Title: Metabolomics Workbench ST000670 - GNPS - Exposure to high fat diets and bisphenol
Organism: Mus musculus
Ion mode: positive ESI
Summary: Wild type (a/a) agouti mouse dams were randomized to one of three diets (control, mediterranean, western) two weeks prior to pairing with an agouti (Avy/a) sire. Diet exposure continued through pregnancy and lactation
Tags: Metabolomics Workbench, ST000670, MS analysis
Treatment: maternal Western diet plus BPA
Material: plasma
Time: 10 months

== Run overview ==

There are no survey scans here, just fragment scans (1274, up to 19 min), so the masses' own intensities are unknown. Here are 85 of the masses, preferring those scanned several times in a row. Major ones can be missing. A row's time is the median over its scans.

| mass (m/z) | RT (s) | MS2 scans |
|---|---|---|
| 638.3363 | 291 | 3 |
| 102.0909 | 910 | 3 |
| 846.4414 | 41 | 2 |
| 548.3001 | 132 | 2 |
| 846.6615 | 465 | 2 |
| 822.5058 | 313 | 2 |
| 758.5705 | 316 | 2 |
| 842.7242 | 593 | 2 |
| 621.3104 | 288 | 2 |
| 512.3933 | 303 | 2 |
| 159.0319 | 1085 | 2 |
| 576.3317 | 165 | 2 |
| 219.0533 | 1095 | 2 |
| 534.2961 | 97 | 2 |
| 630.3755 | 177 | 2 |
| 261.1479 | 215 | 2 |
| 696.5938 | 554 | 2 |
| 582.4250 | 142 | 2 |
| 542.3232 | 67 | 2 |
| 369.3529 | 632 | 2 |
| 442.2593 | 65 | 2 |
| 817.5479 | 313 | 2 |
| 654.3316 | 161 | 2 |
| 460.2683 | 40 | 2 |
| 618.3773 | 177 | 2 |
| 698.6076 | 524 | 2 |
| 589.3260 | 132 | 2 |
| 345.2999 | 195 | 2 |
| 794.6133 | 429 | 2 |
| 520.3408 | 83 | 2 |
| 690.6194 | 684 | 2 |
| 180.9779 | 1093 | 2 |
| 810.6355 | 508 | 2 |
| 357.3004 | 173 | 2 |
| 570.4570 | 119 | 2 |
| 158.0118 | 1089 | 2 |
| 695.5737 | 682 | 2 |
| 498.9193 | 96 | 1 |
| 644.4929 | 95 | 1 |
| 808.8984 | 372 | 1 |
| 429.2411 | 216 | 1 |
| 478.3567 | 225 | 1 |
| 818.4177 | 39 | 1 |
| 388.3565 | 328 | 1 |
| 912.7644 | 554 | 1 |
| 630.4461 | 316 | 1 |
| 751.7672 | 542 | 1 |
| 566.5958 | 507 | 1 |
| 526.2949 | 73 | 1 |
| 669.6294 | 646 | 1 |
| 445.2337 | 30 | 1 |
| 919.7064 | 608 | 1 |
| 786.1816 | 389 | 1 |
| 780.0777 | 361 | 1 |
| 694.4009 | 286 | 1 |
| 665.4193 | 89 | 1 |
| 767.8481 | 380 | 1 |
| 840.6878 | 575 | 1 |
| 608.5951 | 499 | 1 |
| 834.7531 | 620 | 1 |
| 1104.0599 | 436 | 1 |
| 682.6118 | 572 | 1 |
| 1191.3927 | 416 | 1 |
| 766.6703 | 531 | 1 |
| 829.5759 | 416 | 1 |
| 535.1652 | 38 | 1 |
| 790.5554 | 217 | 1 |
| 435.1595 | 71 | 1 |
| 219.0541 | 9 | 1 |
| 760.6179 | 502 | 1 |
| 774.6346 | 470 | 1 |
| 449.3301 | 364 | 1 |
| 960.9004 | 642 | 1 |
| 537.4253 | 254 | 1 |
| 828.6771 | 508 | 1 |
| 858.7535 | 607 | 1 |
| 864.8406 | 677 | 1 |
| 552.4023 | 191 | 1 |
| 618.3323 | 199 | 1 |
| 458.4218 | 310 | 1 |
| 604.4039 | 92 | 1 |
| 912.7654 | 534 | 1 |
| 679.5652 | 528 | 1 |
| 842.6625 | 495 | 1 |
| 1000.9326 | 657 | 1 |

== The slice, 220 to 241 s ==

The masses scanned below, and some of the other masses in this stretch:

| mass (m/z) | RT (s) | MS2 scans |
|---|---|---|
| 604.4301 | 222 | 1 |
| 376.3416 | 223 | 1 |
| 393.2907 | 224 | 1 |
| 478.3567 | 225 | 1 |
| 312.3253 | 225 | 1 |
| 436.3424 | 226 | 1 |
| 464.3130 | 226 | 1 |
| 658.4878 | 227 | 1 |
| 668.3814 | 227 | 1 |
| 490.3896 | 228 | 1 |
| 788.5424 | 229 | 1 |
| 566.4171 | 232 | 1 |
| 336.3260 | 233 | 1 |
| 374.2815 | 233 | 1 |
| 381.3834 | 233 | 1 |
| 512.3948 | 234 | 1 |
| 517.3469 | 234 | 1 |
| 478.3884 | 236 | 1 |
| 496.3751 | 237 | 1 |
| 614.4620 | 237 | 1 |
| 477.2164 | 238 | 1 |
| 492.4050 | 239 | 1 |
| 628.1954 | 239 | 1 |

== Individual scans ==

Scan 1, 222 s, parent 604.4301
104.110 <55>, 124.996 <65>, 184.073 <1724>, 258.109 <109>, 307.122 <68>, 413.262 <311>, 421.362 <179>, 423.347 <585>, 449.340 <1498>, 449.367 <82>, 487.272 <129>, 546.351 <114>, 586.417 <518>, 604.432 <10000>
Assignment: Likely the lipid PC O-24:2 (C32H62NO7P, [M+H]+). This scan alone may not settle the call. Estimated probability 0.78.
Peak assignments:
- 604.432 = C32H63NO7P+ precursor
- 546.351 = C28H53NO7P+ (loss of C4H10)
- 449.340 = C24H50O5P+
- 423.347 = C26H47O4+
- 258.109 = C8H21NO6P+
- 184.073 = C5H15NO4P+

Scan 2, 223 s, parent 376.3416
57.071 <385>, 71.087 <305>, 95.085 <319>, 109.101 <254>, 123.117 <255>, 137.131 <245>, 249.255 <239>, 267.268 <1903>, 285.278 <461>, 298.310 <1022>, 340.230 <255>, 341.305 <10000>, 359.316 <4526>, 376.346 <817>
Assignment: Likely formula C21H42O4 ([M+NH4]+, ion C21H46NO4+). Estimated probability 0.99. Likely class: Glycerolipids.
Peak assignments:
- 376.346 = C21H46NO4+ precursor
- 359.316 = C21H43O4+ (loss of NH3)
- 341.305 = C21H41O3+ (loss of H2O + NH3)
- 298.310 = C19H40NO+ (loss of C2H6O3)
- 285.278 = C18H37O2+ (loss of C3H9NO2)
- 267.268 = C18H35O+

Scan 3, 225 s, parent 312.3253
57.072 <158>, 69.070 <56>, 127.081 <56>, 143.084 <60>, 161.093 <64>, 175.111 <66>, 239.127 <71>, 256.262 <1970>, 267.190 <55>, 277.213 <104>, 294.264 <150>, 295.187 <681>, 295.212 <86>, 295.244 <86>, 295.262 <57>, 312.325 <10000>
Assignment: Likely formula C20H41NO ([M+H]+, ion C20H42NO+). Estimated probability 0.93.
Peak assignments:
- 312.325 = C20H42NO+ precursor
- 256.262 = C16H34NO+ (loss of C4H8)

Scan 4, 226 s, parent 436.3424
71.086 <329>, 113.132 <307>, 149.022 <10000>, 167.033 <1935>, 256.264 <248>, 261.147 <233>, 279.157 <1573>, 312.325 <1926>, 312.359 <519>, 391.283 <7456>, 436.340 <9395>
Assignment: Likely formula C26H42O4 ([M+NH4]+, ion C26H46NO4+). Estimated probability 0.93. Likely class: Benzene and substituted derivatives.
Peak assignments:
- 436.340 = C26H46NO4+ precursor
- 391.283 = C24H39O4+ (loss of C2H7N)
- 312.325 = C20H42NO+
- 279.157 = C16H23O4+
- 167.033 = C8H7O4+
- 149.022 = C8H5O3+

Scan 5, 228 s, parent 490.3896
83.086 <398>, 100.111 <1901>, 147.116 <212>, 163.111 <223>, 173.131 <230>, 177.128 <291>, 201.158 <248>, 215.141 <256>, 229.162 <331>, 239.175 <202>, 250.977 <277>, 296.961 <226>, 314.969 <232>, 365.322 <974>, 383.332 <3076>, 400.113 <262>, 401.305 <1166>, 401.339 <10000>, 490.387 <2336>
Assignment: The ion is C30H52NO4+. Estimated probability 0.99.
Peak assignments:
- 490.387 = C30H52NO4+ precursor
- 401.339 = C27H45O2+ (loss of C3H7NO2)
- 401.305 = C26H41O3+ (loss of C4H11NO)
- 383.332 = C27H43O+
- 365.322 = C27H41+
- 100.111 = C6H14N+

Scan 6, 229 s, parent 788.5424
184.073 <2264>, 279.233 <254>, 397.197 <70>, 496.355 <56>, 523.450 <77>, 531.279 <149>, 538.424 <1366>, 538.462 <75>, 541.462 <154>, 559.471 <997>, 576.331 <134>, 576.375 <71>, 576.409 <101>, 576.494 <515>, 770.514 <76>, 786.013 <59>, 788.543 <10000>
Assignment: Ion formula probably C42H79NO10P+. This scan alone may not settle the call. Estimated probability 0.81.
Peak assignments:
- 788.543 = C42H79NO10P+ precursor
- 576.331 = C28H51NO9P+
- 559.471 = C36H63O4+
- 541.462 = C36H61O3+
- 538.424 = C28H61NO6P+
- 279.233 = C18H31O2+
- 184.073 = C5H15NO4P+

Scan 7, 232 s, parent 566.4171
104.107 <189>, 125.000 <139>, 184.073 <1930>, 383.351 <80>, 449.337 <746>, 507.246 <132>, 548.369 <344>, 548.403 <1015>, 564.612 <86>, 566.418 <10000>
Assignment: Level 3: LPC 21:0 | C29H60NO7P | [M+H]+.
Peak assignments:
- 566.418 = C29H61NO7P+ precursor
- 548.403 = C29H59NO6P+ (loss of H2O)
- 449.337 = C24H50O5P+
- 383.351 = C24H47O3+
- 184.073 = C5H15NO4P+
- 125.000 = C2H6O4P+
- 104.107 = C5H14NO+

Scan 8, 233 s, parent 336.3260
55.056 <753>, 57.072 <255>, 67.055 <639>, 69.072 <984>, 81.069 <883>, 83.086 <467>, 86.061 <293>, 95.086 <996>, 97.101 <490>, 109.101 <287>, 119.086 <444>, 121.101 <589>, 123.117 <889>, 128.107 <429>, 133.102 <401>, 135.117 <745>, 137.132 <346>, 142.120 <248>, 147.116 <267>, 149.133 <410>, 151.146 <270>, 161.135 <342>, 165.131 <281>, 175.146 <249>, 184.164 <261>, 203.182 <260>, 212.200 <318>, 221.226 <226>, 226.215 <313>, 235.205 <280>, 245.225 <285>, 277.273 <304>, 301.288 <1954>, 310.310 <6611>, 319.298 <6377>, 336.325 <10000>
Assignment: Ion formula probably C22H42NO+. This scan alone may not settle the call. Estimated probability 0.89.
Peak assignments:
- 336.325 = C22H42NO+ precursor
- 319.298 = C22H39O+ (loss of NH3)
- 310.310 = C20H40NO+ (loss of C2H2)
- 301.288 = C22H37+ (loss of H2O + NH3)
- 235.205 = C16H27O+
- 226.215 = C14H28NO+
- 212.200 = C13H26NO+
- 149.133 = C11H17+
- 147.116 = C11H15+
- 137.132 = C10H17+
- 135.117 = C10H15+
- 133.102 = C10H13+
- 128.107 = C7H14NO+
- 123.117 = C9H15+
- 121.101 = C9H13+
- 119.086 = C9H11+
- 109.101 = C8H13+
- 97.101 = C7H13+
- 95.086 = C7H11+
- 86.061 = C4H8NO+
- 83.086 = C6H11+
- 81.069 = C6H9+
- 67.055 = C5H7+

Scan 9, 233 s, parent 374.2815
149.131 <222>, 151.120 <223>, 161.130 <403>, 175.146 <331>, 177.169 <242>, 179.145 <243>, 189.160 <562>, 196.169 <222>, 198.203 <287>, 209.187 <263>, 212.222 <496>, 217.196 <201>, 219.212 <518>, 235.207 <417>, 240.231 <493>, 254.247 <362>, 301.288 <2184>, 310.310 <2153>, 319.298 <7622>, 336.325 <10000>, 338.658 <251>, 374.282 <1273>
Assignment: Ion formula probably C22H41KNO+. This ion alone may not settle the call. Estimated probability 0.78.
Peak assignments:
- 374.282 = C22H41KNO+ precursor
- 319.298 = C22H39O+ (loss of H2KN)
- 310.310 = C20H40NO+ (loss of C2HK)
- 301.288 = C22H37+
- 240.231 = C15H30NO+
- 235.207 = C16H27O+
- 219.212 = C16H27+

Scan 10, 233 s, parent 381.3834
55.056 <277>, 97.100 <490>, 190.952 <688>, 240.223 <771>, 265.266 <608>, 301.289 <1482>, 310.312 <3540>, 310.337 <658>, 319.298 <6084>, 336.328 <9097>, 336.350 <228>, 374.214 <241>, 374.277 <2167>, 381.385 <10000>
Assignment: The ion is C24H49N2O+. This scan alone may not settle the call. Estimated probability 0.95.
Peak assignments:
- 381.385 = C24H49N2O+ precursor
- 336.328 = C22H42NO+ (loss of C2H7N)
- 310.312 = C20H40NO+ (loss of C4H9N)
- 265.266 = C17H33N2+
- 97.100 = C7H13+

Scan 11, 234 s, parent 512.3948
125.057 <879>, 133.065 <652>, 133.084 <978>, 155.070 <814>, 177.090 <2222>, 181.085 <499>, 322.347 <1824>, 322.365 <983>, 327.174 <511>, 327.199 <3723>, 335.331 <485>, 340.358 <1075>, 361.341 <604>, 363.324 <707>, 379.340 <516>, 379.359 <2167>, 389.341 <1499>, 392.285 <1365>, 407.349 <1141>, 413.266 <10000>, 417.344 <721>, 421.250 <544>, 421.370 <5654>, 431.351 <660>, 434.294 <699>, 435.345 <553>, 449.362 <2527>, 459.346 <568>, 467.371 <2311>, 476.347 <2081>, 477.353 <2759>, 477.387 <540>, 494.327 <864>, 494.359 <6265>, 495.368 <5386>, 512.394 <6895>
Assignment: Likely formula C29H50O6 ([M+NH4]+, ion C29H54NO6+). Estimated probability 0.72.
Peak assignments:
- 512.394 = C29H54NO6+ precursor
- 495.368 = C29H51O6+ (loss of NH3)
- 477.353 = C29H49O5+ (loss of H2O + NH3)
- 467.371 = C28H51O5+ (loss of CH3NO)
- 459.346 = C29H47O4+ (loss of 2 H2O + NH3)
- 449.362 = C28H49O4+ (loss of CH5NO2)
- 435.345 = C27H47O4+ (loss of C2H7NO2)
- 431.351 = C28H47O3+
- 421.370 = C27H49O3+ (loss of C2H5NO3)
- 407.349 = C26H47O3+
- 389.341 = C26H45O2+
- 379.359 = C25H47O2+
- 363.324 = C24H43O2+
- 340.358 = C22H46NO+
- 335.331 = C23H43O+
- 322.347 = C22H44N+
- 181.085 = C10H13O3+
- 177.090 = C11H13O2+
- 155.070 = C8H11O3+
- 133.065 = C9H9O+

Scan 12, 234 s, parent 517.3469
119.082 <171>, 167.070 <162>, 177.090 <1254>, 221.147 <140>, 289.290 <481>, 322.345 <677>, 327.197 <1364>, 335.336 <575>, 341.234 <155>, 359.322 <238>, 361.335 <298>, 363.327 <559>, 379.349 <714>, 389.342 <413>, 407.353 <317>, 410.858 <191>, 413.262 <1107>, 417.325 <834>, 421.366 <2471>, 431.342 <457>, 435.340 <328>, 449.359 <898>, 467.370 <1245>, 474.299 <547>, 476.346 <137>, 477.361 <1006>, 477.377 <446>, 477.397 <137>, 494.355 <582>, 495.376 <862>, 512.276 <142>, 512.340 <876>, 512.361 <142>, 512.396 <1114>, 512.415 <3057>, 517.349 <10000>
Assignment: Elutes with scan 11, and the two masses fit one molecule, C29H50O6, as [M+NH4]+ there and [M+Na]+ here. That would make the ion C29H50NaO6+.

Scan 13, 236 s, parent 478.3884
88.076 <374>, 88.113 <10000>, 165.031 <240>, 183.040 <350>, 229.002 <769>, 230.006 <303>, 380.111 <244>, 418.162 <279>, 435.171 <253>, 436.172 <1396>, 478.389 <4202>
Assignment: Ion formula probably C29H52NO4+. This scan alone may not settle the call. Estimated probability 0.81.
Peak assignments:
- 478.389 = C29H52NO4+ precursor
- 88.113 = C5H14N+

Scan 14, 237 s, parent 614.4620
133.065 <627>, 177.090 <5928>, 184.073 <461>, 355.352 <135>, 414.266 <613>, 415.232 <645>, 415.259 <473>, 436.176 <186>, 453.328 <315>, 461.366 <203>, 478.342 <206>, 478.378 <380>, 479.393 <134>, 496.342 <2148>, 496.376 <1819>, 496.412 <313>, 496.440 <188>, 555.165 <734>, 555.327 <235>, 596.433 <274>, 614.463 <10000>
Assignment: Candidate ion formulas, none certain: C34H64NO8+ 0.35.

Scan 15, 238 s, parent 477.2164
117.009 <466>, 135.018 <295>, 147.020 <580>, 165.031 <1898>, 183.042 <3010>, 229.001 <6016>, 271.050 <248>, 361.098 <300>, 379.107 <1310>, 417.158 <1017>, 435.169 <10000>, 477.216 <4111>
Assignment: Ion formula probably C22H39O7P2+. Estimated probability 0.74. Likely class: Benzene and substituted derivatives.
Peak assignments:
- 477.216 = C22H39O7P2+ precursor
- 435.169 = C19H33O7P2+ (loss of C3H6)
- 417.158 = C19H31O6P2+ (loss of C3H8O)
- 379.107 = C15H25O7P2+ (loss of C7H14)
- 229.001 = C5H11O6P2+
- 165.031 = C5H10O4P+
- 147.020 = C5H8O3P+

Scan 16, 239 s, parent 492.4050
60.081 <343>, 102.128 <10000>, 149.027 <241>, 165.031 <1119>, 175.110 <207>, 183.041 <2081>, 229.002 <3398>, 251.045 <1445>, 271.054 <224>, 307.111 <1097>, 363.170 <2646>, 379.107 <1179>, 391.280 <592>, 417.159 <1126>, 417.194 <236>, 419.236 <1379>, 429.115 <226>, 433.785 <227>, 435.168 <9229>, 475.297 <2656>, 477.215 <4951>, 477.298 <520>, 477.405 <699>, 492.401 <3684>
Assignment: Ion formula probably C30H54NO4+. This scan alone may not settle the call. Some main peaks are unassigned, so the spectrum may be mixed.

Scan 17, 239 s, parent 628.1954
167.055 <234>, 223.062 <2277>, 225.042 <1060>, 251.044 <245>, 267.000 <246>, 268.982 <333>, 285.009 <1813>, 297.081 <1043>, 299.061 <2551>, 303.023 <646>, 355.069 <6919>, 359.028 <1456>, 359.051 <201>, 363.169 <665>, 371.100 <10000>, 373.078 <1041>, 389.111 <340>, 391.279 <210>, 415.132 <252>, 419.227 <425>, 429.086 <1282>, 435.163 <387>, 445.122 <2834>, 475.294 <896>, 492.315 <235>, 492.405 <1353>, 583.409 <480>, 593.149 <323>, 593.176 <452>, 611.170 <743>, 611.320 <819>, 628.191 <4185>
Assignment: Reads as siloxane background ion. Estimated probability 0.95.

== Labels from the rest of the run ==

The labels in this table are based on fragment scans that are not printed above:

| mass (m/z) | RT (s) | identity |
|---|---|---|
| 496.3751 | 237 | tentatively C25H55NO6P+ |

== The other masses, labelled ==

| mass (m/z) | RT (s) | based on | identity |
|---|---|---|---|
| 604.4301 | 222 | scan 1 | likely PC O-24:2, C32H62NO7P [M+H]+ |
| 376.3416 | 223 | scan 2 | probably C21H42O4 [M+NH4]+ |
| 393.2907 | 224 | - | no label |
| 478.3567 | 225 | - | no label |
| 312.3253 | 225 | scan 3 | probably C20H41NO [M+H]+ |
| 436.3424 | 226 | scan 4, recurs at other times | probably C26H42O4 [M+NH4]+ (perhaps background, or a peak's tail) |
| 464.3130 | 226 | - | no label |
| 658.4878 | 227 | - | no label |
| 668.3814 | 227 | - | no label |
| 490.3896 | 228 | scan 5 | C30H52NO4+ |
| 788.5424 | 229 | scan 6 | tentatively C42H79NO10P+ |
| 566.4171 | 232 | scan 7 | LPC 21:0, C29H60NO7P [M+H]+ |
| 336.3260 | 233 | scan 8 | tentatively C22H42NO+ |
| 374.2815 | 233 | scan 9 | tentatively C22H41KNO+ |
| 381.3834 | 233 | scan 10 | probably C24H49N2O+ |
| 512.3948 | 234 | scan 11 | probably C29H50O6 [M+NH4]+ |
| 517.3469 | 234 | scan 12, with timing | probably [M+Na]+ of the molecule that gives 512.3948 (C29H50O6) |
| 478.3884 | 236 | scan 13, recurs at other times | tentatively C29H52NO4+ (perhaps background, or a peak's tail) |
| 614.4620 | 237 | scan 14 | no label |
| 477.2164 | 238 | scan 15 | tentatively C22H39O7P2+ |
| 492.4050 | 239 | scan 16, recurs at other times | tentatively C30H54NO4+ (the spectrum may be mixed) (perhaps background, or a peak's tail) |
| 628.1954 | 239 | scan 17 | probably a siloxane background ion |

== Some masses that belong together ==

- At 234 s, 2 masses probably come from one molecule, C29H50O6: 512.3948 [M+NH4]+ and 517.3469 [M+Na]+.